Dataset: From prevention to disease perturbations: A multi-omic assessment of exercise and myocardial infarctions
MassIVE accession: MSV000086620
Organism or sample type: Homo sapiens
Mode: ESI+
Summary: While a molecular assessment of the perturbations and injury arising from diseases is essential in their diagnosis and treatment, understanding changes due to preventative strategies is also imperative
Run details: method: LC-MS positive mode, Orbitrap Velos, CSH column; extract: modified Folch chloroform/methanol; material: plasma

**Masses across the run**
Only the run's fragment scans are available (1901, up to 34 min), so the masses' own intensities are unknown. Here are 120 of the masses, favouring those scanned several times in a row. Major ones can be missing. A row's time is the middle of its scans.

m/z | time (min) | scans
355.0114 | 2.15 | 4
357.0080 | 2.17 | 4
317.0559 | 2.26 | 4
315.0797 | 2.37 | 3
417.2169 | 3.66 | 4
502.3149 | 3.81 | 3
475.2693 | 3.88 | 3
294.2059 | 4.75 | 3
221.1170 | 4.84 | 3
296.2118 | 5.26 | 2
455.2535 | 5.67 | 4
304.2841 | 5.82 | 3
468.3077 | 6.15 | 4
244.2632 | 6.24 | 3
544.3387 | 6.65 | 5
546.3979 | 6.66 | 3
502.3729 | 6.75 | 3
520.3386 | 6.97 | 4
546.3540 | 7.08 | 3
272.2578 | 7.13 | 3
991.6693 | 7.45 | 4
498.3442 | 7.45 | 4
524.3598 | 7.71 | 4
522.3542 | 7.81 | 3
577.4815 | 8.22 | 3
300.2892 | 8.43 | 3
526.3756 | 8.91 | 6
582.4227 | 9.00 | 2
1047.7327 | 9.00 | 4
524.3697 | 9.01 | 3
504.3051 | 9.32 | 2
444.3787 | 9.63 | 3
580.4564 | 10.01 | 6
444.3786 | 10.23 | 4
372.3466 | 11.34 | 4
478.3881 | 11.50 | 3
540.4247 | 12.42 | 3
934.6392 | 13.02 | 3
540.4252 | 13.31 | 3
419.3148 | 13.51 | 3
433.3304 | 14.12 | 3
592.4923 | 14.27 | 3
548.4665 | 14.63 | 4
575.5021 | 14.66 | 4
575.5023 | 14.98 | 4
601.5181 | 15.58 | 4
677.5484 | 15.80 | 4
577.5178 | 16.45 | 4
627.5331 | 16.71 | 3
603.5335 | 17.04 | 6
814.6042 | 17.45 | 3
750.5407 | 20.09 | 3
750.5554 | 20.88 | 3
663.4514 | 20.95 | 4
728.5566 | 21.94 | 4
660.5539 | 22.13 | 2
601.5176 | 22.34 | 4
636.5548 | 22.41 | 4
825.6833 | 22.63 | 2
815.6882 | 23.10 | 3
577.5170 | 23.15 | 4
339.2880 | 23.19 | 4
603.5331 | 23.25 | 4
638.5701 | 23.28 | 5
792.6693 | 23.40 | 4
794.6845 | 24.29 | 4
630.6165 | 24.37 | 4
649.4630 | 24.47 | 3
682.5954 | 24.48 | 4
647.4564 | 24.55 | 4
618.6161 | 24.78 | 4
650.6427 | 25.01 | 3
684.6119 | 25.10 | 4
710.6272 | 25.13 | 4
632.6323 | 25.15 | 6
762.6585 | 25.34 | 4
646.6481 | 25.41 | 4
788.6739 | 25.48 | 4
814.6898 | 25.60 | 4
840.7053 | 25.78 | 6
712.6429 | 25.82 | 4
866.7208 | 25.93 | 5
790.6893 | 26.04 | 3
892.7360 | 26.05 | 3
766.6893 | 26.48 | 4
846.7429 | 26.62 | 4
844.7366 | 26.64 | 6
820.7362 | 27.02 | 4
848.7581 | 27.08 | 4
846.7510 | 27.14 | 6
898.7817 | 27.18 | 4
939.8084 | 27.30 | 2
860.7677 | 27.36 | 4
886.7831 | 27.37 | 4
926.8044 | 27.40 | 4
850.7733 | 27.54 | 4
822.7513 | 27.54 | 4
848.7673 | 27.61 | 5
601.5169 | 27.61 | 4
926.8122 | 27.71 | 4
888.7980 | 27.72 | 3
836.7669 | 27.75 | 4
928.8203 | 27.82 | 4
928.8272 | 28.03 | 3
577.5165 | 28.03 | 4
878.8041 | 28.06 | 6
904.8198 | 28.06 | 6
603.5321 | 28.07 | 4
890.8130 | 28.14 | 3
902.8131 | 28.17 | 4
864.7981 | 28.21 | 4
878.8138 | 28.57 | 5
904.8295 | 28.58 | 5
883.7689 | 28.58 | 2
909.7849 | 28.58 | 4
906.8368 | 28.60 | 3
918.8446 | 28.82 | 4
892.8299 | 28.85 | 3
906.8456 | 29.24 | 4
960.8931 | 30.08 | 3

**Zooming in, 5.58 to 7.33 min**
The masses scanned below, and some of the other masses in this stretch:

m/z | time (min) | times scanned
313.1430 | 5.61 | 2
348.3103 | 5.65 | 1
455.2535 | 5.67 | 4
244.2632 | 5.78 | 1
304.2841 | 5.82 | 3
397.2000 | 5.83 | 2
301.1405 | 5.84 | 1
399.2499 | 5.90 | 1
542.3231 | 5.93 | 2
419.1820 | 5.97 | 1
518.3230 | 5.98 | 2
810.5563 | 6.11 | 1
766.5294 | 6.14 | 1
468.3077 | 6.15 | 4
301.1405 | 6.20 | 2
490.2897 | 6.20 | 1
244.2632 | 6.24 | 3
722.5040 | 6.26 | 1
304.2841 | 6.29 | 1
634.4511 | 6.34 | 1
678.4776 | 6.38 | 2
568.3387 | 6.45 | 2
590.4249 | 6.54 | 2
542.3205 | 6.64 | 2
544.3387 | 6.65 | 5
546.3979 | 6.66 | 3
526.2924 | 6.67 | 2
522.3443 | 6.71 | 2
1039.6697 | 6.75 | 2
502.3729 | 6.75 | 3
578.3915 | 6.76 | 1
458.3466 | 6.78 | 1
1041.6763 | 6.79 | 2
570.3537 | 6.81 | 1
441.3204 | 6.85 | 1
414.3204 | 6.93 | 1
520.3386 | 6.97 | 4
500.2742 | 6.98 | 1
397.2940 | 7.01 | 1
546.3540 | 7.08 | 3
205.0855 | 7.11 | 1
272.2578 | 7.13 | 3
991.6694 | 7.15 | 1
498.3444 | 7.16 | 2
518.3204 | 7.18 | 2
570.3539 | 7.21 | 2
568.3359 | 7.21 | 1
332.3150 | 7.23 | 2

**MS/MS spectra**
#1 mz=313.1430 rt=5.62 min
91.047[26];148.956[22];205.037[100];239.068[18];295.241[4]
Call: Best ion formula, uncertain: C19H21O4+. This scan alone may not settle the call. Much of the strong signal is not assigned to this ion.

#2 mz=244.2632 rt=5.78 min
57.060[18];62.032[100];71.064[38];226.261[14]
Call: Best ion formula, uncertain: C15H34NO+. Much of the strong signal is not assigned to this ion.

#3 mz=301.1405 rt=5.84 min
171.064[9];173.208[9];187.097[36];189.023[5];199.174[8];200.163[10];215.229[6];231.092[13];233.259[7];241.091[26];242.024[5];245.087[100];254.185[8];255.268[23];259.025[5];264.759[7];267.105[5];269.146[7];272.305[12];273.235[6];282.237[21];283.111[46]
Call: Best ion formula, uncertain: C16H22NaO4+. This scan alone may not settle the call.

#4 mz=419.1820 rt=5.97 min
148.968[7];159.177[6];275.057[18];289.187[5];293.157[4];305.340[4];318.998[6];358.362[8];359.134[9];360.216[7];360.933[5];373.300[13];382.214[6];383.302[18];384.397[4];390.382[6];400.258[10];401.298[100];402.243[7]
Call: Composition C24H28NaO5+; not identified further. This ion alone may not settle the call. Much of the strong signal is not assigned to this ion.

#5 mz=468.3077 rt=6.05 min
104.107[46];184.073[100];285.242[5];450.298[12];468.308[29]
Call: Fragments are those of a lysophosphatidylcholine. Mass fits LPC 14:0, C22H46NO7P, as [M+H]+.
Peak assignments:
- 104.107: C5H14NO+
- 184.073: C5H15NO4P+
- 285.242: C17H33O3+
- 450.298: C22H45NO6P+ loss of H2O
- 468.308: C22H47NO7P+ (precursor)

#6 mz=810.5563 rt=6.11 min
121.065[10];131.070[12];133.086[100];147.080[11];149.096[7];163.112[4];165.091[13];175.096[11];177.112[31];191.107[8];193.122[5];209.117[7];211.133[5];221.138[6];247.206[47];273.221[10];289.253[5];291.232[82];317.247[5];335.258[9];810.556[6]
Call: [M+NH4]+ of C41H76O14; a weak lead is CCCCCCCCCc1ccc(OCCOCCOCCOCCOCCOCCOCCOCCOCCOCCOCCOCCOCCO)cc1 or something close to it. Class: Phenol ethers.
Peak assignments:
- 121.065: C8H9O+
- 131.070: C6H11O3+
- 133.086: C6H13O3+
- 147.080: C10H11O+
- 149.096: C10H13O+
- 163.112: C11H15O+
- 165.091: C10H13O2+
- 175.096: C8H15O4+
- 177.112: C8H17O4+
- 191.107: C12H15O2+
- 193.122: C12H17O2+
- 209.117: C12H17O3+
- 211.133: C12H19O3+
- 221.138: C10H21O5+
- 247.206: C17H27O+
- 273.221: C19H29O+
- 289.253: C20H33O+
- 291.232: C19H31O2+
- 317.247: C21H33O2+
- 335.258: C21H35O3+
- 810.556: C41H80NO14+ (precursor)
Ranked candidates for C41H76O14 [M+NH4]+:
- CCCCCCCCCc1ccc(OCCOCCOCCOCCOCCOCCOCCOCCOCCOCCOCCOCCOCCO)cc1, p=0.38
- CCC(C)CCC(CC)c1ccc(OCCOCCOCCOCCOCCOCCOCCOCCOCCOCCOCCOCCOCCO)cc1, p=0.06
- CCCCCCC(C)(C)c1ccc(OCCOCCOCCOCCOCCOCCOCCOCCOCCOCCOCCOCCOCCO)cc1, p=0.05
- CCCCCC(C)(CC)c1ccc(OCCOCCOCCOCCOCCOCCOCCOCCOCCOCCOCCOCCOCCO)cc1, p=0.04
- other, p=0.47

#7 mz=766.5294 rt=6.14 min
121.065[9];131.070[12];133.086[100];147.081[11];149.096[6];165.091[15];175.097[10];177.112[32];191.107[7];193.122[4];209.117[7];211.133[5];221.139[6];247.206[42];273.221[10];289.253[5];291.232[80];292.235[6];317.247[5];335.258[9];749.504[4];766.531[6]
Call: [M+NH4]+ of C39H72O13; a weak lead is CCCCCCCCCc1ccc(OCCOCCOCCOCCOCCOCCOCCOCCOCCOCCOCCOCCO)cc1 or something close to it. Class: Phenol ethers.
Peak assignments:
- 121.065: C8H9O+
- 131.070: C6H11O3+
- 133.086: C6H13O3+
- 147.081: C10H11O+
- 149.096: C10H13O+
- 165.091: C10H13O2+
- 175.097: C8H15O4+
- 177.112: C8H17O4+
- 191.107: C12H15O2+
- 193.122: C12H17O2+
- 209.117: C12H17O3+
- 211.133: C12H19O3+
- 221.139: C10H21O5+
- 247.206: C17H27O+
- 273.221: C19H29O+
- 289.253: C20H33O+
- 291.232: C19H31O2+
- 317.247: C21H33O2+
- 335.258: C21H35O3+
- 749.504: C39H73O13+ loss of NH3
- 766.531: C39H76NO13+ (precursor)
Ranked candidates for C39H72O13 [M+NH4]+:
- CCCCCCCCCc1ccc(OCCOCCOCCOCCOCCOCCOCCOCCOCCOCCOCCOCCO)cc1, p=0.36
- CCC(C)CCC(CC)c1ccc(OCCOCCOCCOCCOCCOCCOCCOCCOCCOCCOCCOCCO)cc1, p=0.04
- CCCCCCC(C)(C)c1ccc(OCCOCCOCCOCCOCCOCCOCCOCCOCCOCCOCCOCCO)cc1, p=0.03
- other, p=0.57

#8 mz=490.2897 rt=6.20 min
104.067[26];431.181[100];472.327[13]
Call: Elutes with scan 5, and together they fit one molecule, C22H46NO7P, as [M+H]+ there and [M+Na]+ here. That would make the ion C22H46NNaO7P+.

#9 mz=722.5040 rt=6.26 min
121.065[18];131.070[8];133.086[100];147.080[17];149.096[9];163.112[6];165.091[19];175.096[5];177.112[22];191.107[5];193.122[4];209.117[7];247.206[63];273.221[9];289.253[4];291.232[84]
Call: [M+NH4]+ of C37H68O12; a weak lead is CCCCCCCCCc1ccc(OCCOCCOCCOCCOCCOCCOCCOCCOCCOCCOCCO)cc1 or something close to it. Class: Phenol ethers.
Peak assignments:
- 121.065: C8H9O+
- 131.070: C6H11O3+
- 133.086: C6H13O3+
- 147.080: C10H11O+
- 149.096: C10H13O+
- 163.112: C11H15O+
- 165.091: C10H13O2+
- 175.096: C8H15O4+
- 177.112: C8H17O4+
- 191.107: C12H15O2+
- 193.122: C12H17O2+
- 209.117: C12H17O3+
- 247.206: C17H27O+
- 273.221: C19H29O+
- 289.253: C20H33O+
- 291.232: C19H31O2+
Ranked candidates for C37H68O12 [M+NH4]+:
- CCCCCCCCCc1ccc(OCCOCCOCCOCCOCCOCCOCCOCCOCCOCCOCCO)cc1, p=0.39
- CCCCCCC(C)(C)c1ccc(OCCOCCOCCOCCOCCOCCOCCOCCOCCOCCOCCO)cc1, p=0.05
- CCC(C)CCC(CC)c1ccc(OCCOCCOCCOCCOCCOCCOCCOCCOCCOCCOCCO)cc1, p=0.05
- CCCCCC(C)(CC)c1ccc(OCCOCCOCCOCCOCCOCCOCCOCCOCCOCCOCCO)cc1, p=0.04
- other, p=0.47

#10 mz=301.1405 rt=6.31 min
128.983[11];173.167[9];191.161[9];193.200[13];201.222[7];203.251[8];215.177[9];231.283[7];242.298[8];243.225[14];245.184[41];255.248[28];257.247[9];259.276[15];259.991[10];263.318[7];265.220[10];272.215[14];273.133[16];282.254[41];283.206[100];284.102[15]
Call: Best ion formula, uncertain: C16H22NaO4+. This ion alone may not settle the call.

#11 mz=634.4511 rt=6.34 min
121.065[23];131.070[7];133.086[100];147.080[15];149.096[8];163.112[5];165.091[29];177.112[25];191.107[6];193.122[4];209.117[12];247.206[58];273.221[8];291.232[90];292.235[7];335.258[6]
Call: [M+NH4]+ of C33H60O10; best candidate, uncertain: Nonoxynol-9, CCCCCCCCCc1ccc(OCCOCCOCCOCCOCCOCCOCCOCCOCCO)cc1. Class: Phenol ethers.
Peak assignments:
- 121.065: C8H9O+
- 131.070: C6H11O3+
- 133.086: C6H13O3+
- 147.080: C10H11O+
- 149.096: C10H13O+
- 163.112: C11H15O+
- 165.091: C10H13O2+
- 177.112: C8H17O4+
- 191.107: C12H15O2+
- 193.122: C12H17O2+
- 209.117: C12H17O3+
- 247.206: C17H27O+
- 273.221: C19H29O+
- 291.232: C19H31O2+
- 335.258: C21H35O3+
Ranked candidates for C33H60O10 [M+NH4]+:
- Nonoxynol-9, CCCCCCCCCc1ccc(OCCOCCOCCOCCOCCOCCOCCOCCOCCO)cc1, p=0.53
- CCC(C)CCC(CC)c1ccc(OCCOCCOCCOCCOCCOCCOCCOCCOCCO)cc1, p=0.07
- CCC(C)CC(C)(CC)c1ccc(OCCOCCOCCOCCOCCOCCOCCOCCOCCO)cc1, p=0.06
- CCCCCCC(C)(C)c1ccc(OCCOCCOCCOCCOCCOCCOCCOCCOCCO)cc1, p=0.05
- other, p=0.29

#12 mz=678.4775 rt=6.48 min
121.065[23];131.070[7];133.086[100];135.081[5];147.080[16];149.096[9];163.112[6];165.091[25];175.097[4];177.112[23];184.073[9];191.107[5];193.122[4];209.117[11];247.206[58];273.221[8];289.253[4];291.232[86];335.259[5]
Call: [M+NH4]+ of C35H64O11; a weak lead is CCCCCCCCCc1ccc(OCCOCCOCCOCCOCCOCCOCCOCCOCCOCCO)cc1 or something close to it. Class: Phenol ethers.
Peak assignments:
- 121.065: C8H9O+
- 131.070: C6H11O3+
- 133.086: C6H13O3+
- 135.081: C9H11O+
- 147.080: C10H11O+
- 149.096: C10H13O+
- 163.112: C11H15O+
- 165.091: C10H13O2+
- 175.097: C8H15O4+
- 177.112: C8H17O4+
- 191.107: C12H15O2+
- 193.122: C12H17O2+
- 209.117: C12H17O3+
- 247.206: C17H27O+
- 273.221: C19H29O+
- 289.253: C20H33O+
- 291.232: C19H31O2+
- 335.259: C21H35O3+
Ranked candidates for C35H64O11 [M+NH4]+:
- CCCCCCCCCc1ccc(OCCOCCOCCOCCOCCOCCOCCOCCOCCOCCO)cc1, p=0.34
- CC(C)CC(C)CC(C)c1ccc(OCCOCCOCCOCCOCCOCCOCCOCCOCCOCCO)cc1, p=0.06
- CCC(C)CCC(CC)c1ccc(OCCOCCOCCOCCOCCOCCOCCOCCOCCOCCO)cc1, p=0.06
- CCCCCCC(C)(C)c1ccc(OCCOCCOCCOCCOCCOCCOCCOCCOCCOCCO)cc1, p=0.04
- CC(C)CCCCCCc1ccc(OCCOCCOCCOCCOCCOCCOCCOCCOCCOCCO)cc1, p=0.03
- other, p=0.47

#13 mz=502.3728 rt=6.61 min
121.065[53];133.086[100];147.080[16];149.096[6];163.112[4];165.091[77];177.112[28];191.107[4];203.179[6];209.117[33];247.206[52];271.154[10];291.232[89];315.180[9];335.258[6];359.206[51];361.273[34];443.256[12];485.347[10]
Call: [M+NH4]+ of C27H48O7; a weak lead is CCCCCCCCCc1ccc(OCCOCCOCCOCCOCCOCCO)cc1 or something close to it. Class: Benzene and substituted derivatives.
Peak assignments:
- 121.065: C8H9O+
- 147.080: C10H11O+
- 149.096: C10H13O+
- 163.112: C11H15O+
- 165.091: C10H13O2+
- 191.107: C12H15O2+
- 203.179: C15H23+
- 209.117: C12H17O3+
- 247.206: C17H27O+
- 271.154: C14H23O5+
- 315.180: C16H27O6+
- 359.206: C18H31O7+
- 485.347: C27H49O7+ loss of NH3
Ranked candidates for C27H48O7 [M+NH4]+:
- CCCCCCCCCc1ccc(OCCOCCOCCOCCOCCOCCO)cc1, p=0.37
- CCCCCCC(C)(C)c1ccc(OCCOCCOCCOCCOCCOCCO)cc1, p=0.29
- CCC(C)CCC(CC)c1ccc(OCCOCCOCCOCCOCCOCCO)cc1, p=0.04
- other, p=0.30

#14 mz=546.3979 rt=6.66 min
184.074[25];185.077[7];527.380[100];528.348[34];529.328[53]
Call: Composition C29H56NO8+; not identified further. This scan alone may not settle the call.
Peak assignments:
- 527.380: C29H53NO7+•

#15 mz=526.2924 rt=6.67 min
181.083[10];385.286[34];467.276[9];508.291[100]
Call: Composition C27H45NO7P+; not identified further. This scan alone may not settle the call.

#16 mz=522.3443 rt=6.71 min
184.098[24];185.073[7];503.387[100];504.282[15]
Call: Best ion formula, uncertain: C26H51NO7P+. The selected precursor is its M+2 isotope peak.

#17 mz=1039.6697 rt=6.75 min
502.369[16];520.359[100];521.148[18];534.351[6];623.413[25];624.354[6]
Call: Best ion formula, uncertain: C52H101N2O14P2+. This scan alone may not settle the call. Much of the strong signal is not assigned to this ion.

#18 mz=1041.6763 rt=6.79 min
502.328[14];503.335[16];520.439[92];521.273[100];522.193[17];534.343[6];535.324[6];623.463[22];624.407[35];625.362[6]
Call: Best ion formula, uncertain: C52H101N2O14P2+. The selected precursor is its M+2 isotope peak.

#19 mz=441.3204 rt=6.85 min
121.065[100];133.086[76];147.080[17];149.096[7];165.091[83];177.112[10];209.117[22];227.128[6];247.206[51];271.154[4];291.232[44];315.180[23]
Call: [M+H]+ of C25H44O6; a weak lead is CCCCCCCCCc1ccc(OCCOCCOCCOCCOCCO)cc1 or something close to it. Class: Phenol ethers.
Peak assignments:
- 121.065: C8H9O+
- 147.080: C10H11O+
- 149.096: C10H13O+
- 165.091: C10H13O2+
- 209.117: C12H17O3+
- 227.128: C12H19O4+
- 247.206: C17H27O+
- 271.154: C14H23O5+
- 291.232: C19H31O2+
- 315.180: C16H27O6+
Ranked candidates for C25H44O6 [M+H]+:
- CCCCCCCCCc1ccc(OCCOCCOCCOCCOCCO)cc1, p=0.21
- CCCCCCC(C)(C)c1ccc(OCCOCCOCCOCCOCCO)cc1, p=0.09
- CCC(C)CCC(CC)c1ccc(OCCOCCOCCOCCOCCO)cc1, p=0.04
- other, p=0.66

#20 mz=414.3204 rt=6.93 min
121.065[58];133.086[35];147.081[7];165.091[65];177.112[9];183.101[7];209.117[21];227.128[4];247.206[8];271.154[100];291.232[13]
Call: Ion C23H44NO5+, likely [M+NH4]+ of C23H40O5; structure open.
Peak assignments:
- 121.065: C8H9O+
- 147.081: C10H11O+
- 165.091: C10H13O2+
- 183.101: C10H15O3+
- 209.117: C12H17O3+
- 227.128: C12H19O4+
- 271.154: C14H23O5+

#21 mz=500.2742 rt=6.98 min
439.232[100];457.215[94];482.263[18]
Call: Composition C23H44NNaO7P+; not identified further. This scan alone may not settle the call. Much of the strong signal is not assigned to this ion.

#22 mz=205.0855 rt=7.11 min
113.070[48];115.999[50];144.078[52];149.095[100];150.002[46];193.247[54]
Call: Composition C12H13O3+; not identified further. This scan alone may not settle the call.

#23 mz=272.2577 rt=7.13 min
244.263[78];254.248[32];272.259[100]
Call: Ion C16H34NO2+, likely [M+H]+ of C16H33NO2; structure open.
Peak assignments:
- 244.263: C15H34NO+ loss of CO
- 254.248: C16H32NO+ loss of H2O
- 272.259: C16H34NO2+ (precursor)

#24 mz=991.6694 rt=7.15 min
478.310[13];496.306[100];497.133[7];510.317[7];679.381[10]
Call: Best ion formula, uncertain: C48H101N2O14P2+. This scan alone may not settle the call.
Peak assignments:
- 478.310: C34H40NO+
- 496.306: C30H42NO5+

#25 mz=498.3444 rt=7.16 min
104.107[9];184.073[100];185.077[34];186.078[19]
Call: Best ion formula, uncertain: C24H51NO7P+. The selected precursor is its M+2 isotope peak.

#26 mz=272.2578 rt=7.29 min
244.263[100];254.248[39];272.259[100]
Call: Ion C16H34NO2+, likely [M+H]+ of C16H33NO2; structure open.
Peak assignments:
- 244.263: C15H34NO+ loss of CO
- 254.248: C16H32NO+ loss of H2O
- 272.259: C16H34NO2+ (precursor)

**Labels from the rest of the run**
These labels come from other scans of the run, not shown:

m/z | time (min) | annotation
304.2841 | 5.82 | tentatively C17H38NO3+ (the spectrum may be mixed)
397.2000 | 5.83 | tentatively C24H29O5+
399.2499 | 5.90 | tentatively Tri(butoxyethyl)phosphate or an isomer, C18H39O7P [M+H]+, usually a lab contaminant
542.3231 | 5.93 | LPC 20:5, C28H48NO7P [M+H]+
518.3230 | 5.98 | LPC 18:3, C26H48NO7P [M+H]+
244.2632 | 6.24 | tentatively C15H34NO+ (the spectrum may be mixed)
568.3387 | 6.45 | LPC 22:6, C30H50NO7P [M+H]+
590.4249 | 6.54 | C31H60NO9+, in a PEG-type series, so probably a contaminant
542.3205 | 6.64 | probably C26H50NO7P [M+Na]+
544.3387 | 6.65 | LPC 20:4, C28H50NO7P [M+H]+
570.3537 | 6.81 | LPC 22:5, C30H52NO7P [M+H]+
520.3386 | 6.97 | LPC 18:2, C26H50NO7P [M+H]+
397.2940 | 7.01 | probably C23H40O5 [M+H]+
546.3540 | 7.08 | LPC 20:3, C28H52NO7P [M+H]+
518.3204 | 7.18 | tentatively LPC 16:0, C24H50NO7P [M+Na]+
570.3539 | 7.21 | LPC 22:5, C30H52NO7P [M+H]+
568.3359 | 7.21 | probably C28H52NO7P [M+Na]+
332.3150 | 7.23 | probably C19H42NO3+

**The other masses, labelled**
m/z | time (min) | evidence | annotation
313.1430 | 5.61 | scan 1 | tentatively C19H21O4+ (the spectrum may be mixed)
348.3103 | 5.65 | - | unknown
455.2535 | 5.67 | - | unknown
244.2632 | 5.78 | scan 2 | tentatively C15H34NO+ (the spectrum may be mixed)
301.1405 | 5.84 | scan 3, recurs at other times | tentatively C16H22NaO4+ (perhaps background, or a peak's tail)
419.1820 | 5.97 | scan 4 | probably C24H28NaO5+ (the spectrum may be mixed)
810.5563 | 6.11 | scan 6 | tentatively CCCCCCCCCc1ccc(OCCOCCOCCOCCOCCOCCOCCOCCOCCOCCOCCOCCOCCO)cc1 or an isomer, C41H76O14 [M+NH4]+, usually a lab contaminant
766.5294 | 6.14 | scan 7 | tentatively CCCCCCCCCc1ccc(OCCOCCOCCOCCOCCOCCOCCOCCOCCOCCOCCOCCO)cc1 or an isomer, C39H72O13 [M+NH4]+, usually a lab contaminant
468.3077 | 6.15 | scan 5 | LPC 14:0, C22H46NO7P [M+H]+
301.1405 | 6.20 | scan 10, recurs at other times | tentatively C16H22NaO4+ (perhaps background, or a peak's tail)
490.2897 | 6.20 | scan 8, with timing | probably [M+Na]+ of the molecule that gives 468.3077 (LPC 14:0)
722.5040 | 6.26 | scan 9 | tentatively CCCCCCCCCc1ccc(OCCOCCOCCOCCOCCOCCOCCOCCOCCOCCOCCO)cc1 or an isomer, C37H68O12 [M+NH4]+, usually a lab contaminant
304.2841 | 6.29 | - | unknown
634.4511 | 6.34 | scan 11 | tentatively Nonoxynol-9, C33H60O10 [M+NH4]+, usually a lab contaminant
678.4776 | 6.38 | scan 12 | tentatively CCCCCCCCCc1ccc(OCCOCCOCCOCCOCCOCCOCCOCCOCCOCCO)cc1 or an isomer, C35H64O11 [M+NH4]+, usually a lab contaminant
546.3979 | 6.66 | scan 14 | probably C29H56NO8+, in a PEG-type series, so probably a contaminant
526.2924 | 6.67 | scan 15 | probably C27H45NO7P+
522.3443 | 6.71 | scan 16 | perhaps an isotope peak of C26H51NO7P+
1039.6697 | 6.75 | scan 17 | tentatively C52H101N2O14P2+ (the spectrum may be mixed)
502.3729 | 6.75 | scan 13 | tentatively CCCCCCCCCc1ccc(OCCOCCOCCOCCOCCOCCO)cc1 or an isomer, C27H48O7 [M+NH4]+, usually a lab contaminant
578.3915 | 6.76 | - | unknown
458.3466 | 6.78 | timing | probably [M+NH4]+ of the molecule that gives 441.3204 (tentatively CCCCCCCCCc1ccc(OCCOCCOCCOCCOCCO)cc1 or an isomer), usually a lab contaminant
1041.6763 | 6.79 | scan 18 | perhaps an isotope peak of C52H101N2O14P2+
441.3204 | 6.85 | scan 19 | tentatively CCCCCCCCCc1ccc(OCCOCCOCCOCCOCCO)cc1 or an isomer, C25H44O6 [M+H]+, usually a lab contaminant
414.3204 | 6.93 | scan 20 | probably C23H40O5 [M+NH4]+, in a PEG-type series, so probably a contaminant
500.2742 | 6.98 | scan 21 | probably C23H44NNaO7P+ (the spectrum may be mixed)
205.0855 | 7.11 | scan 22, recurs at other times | probably C12H13O3+ (perhaps background, or a peak's tail)
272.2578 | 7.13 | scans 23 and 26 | probably C16H33NO2 [M+H]+
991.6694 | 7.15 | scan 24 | tentatively C48H101N2O14P2+
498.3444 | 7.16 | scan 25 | perhaps an isotope peak of C24H51NO7P+

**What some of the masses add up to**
- At 6.15 min, 2 masses probably come from one molecule, LPC 14:0 (C22H46NO7P): 468.3077 [M+H]+ and 490.2897 [M+Na]+.
- At 6.85 min, 2 masses probably come from one molecule, tentatively CCCCCCCCCc1ccc(OCCOCCOCCOCCOCCO)cc1 or an isomer (C25H44O6), usually a lab contaminant: 441.3204 [M+H]+ and 458.3466 [M+NH4]+.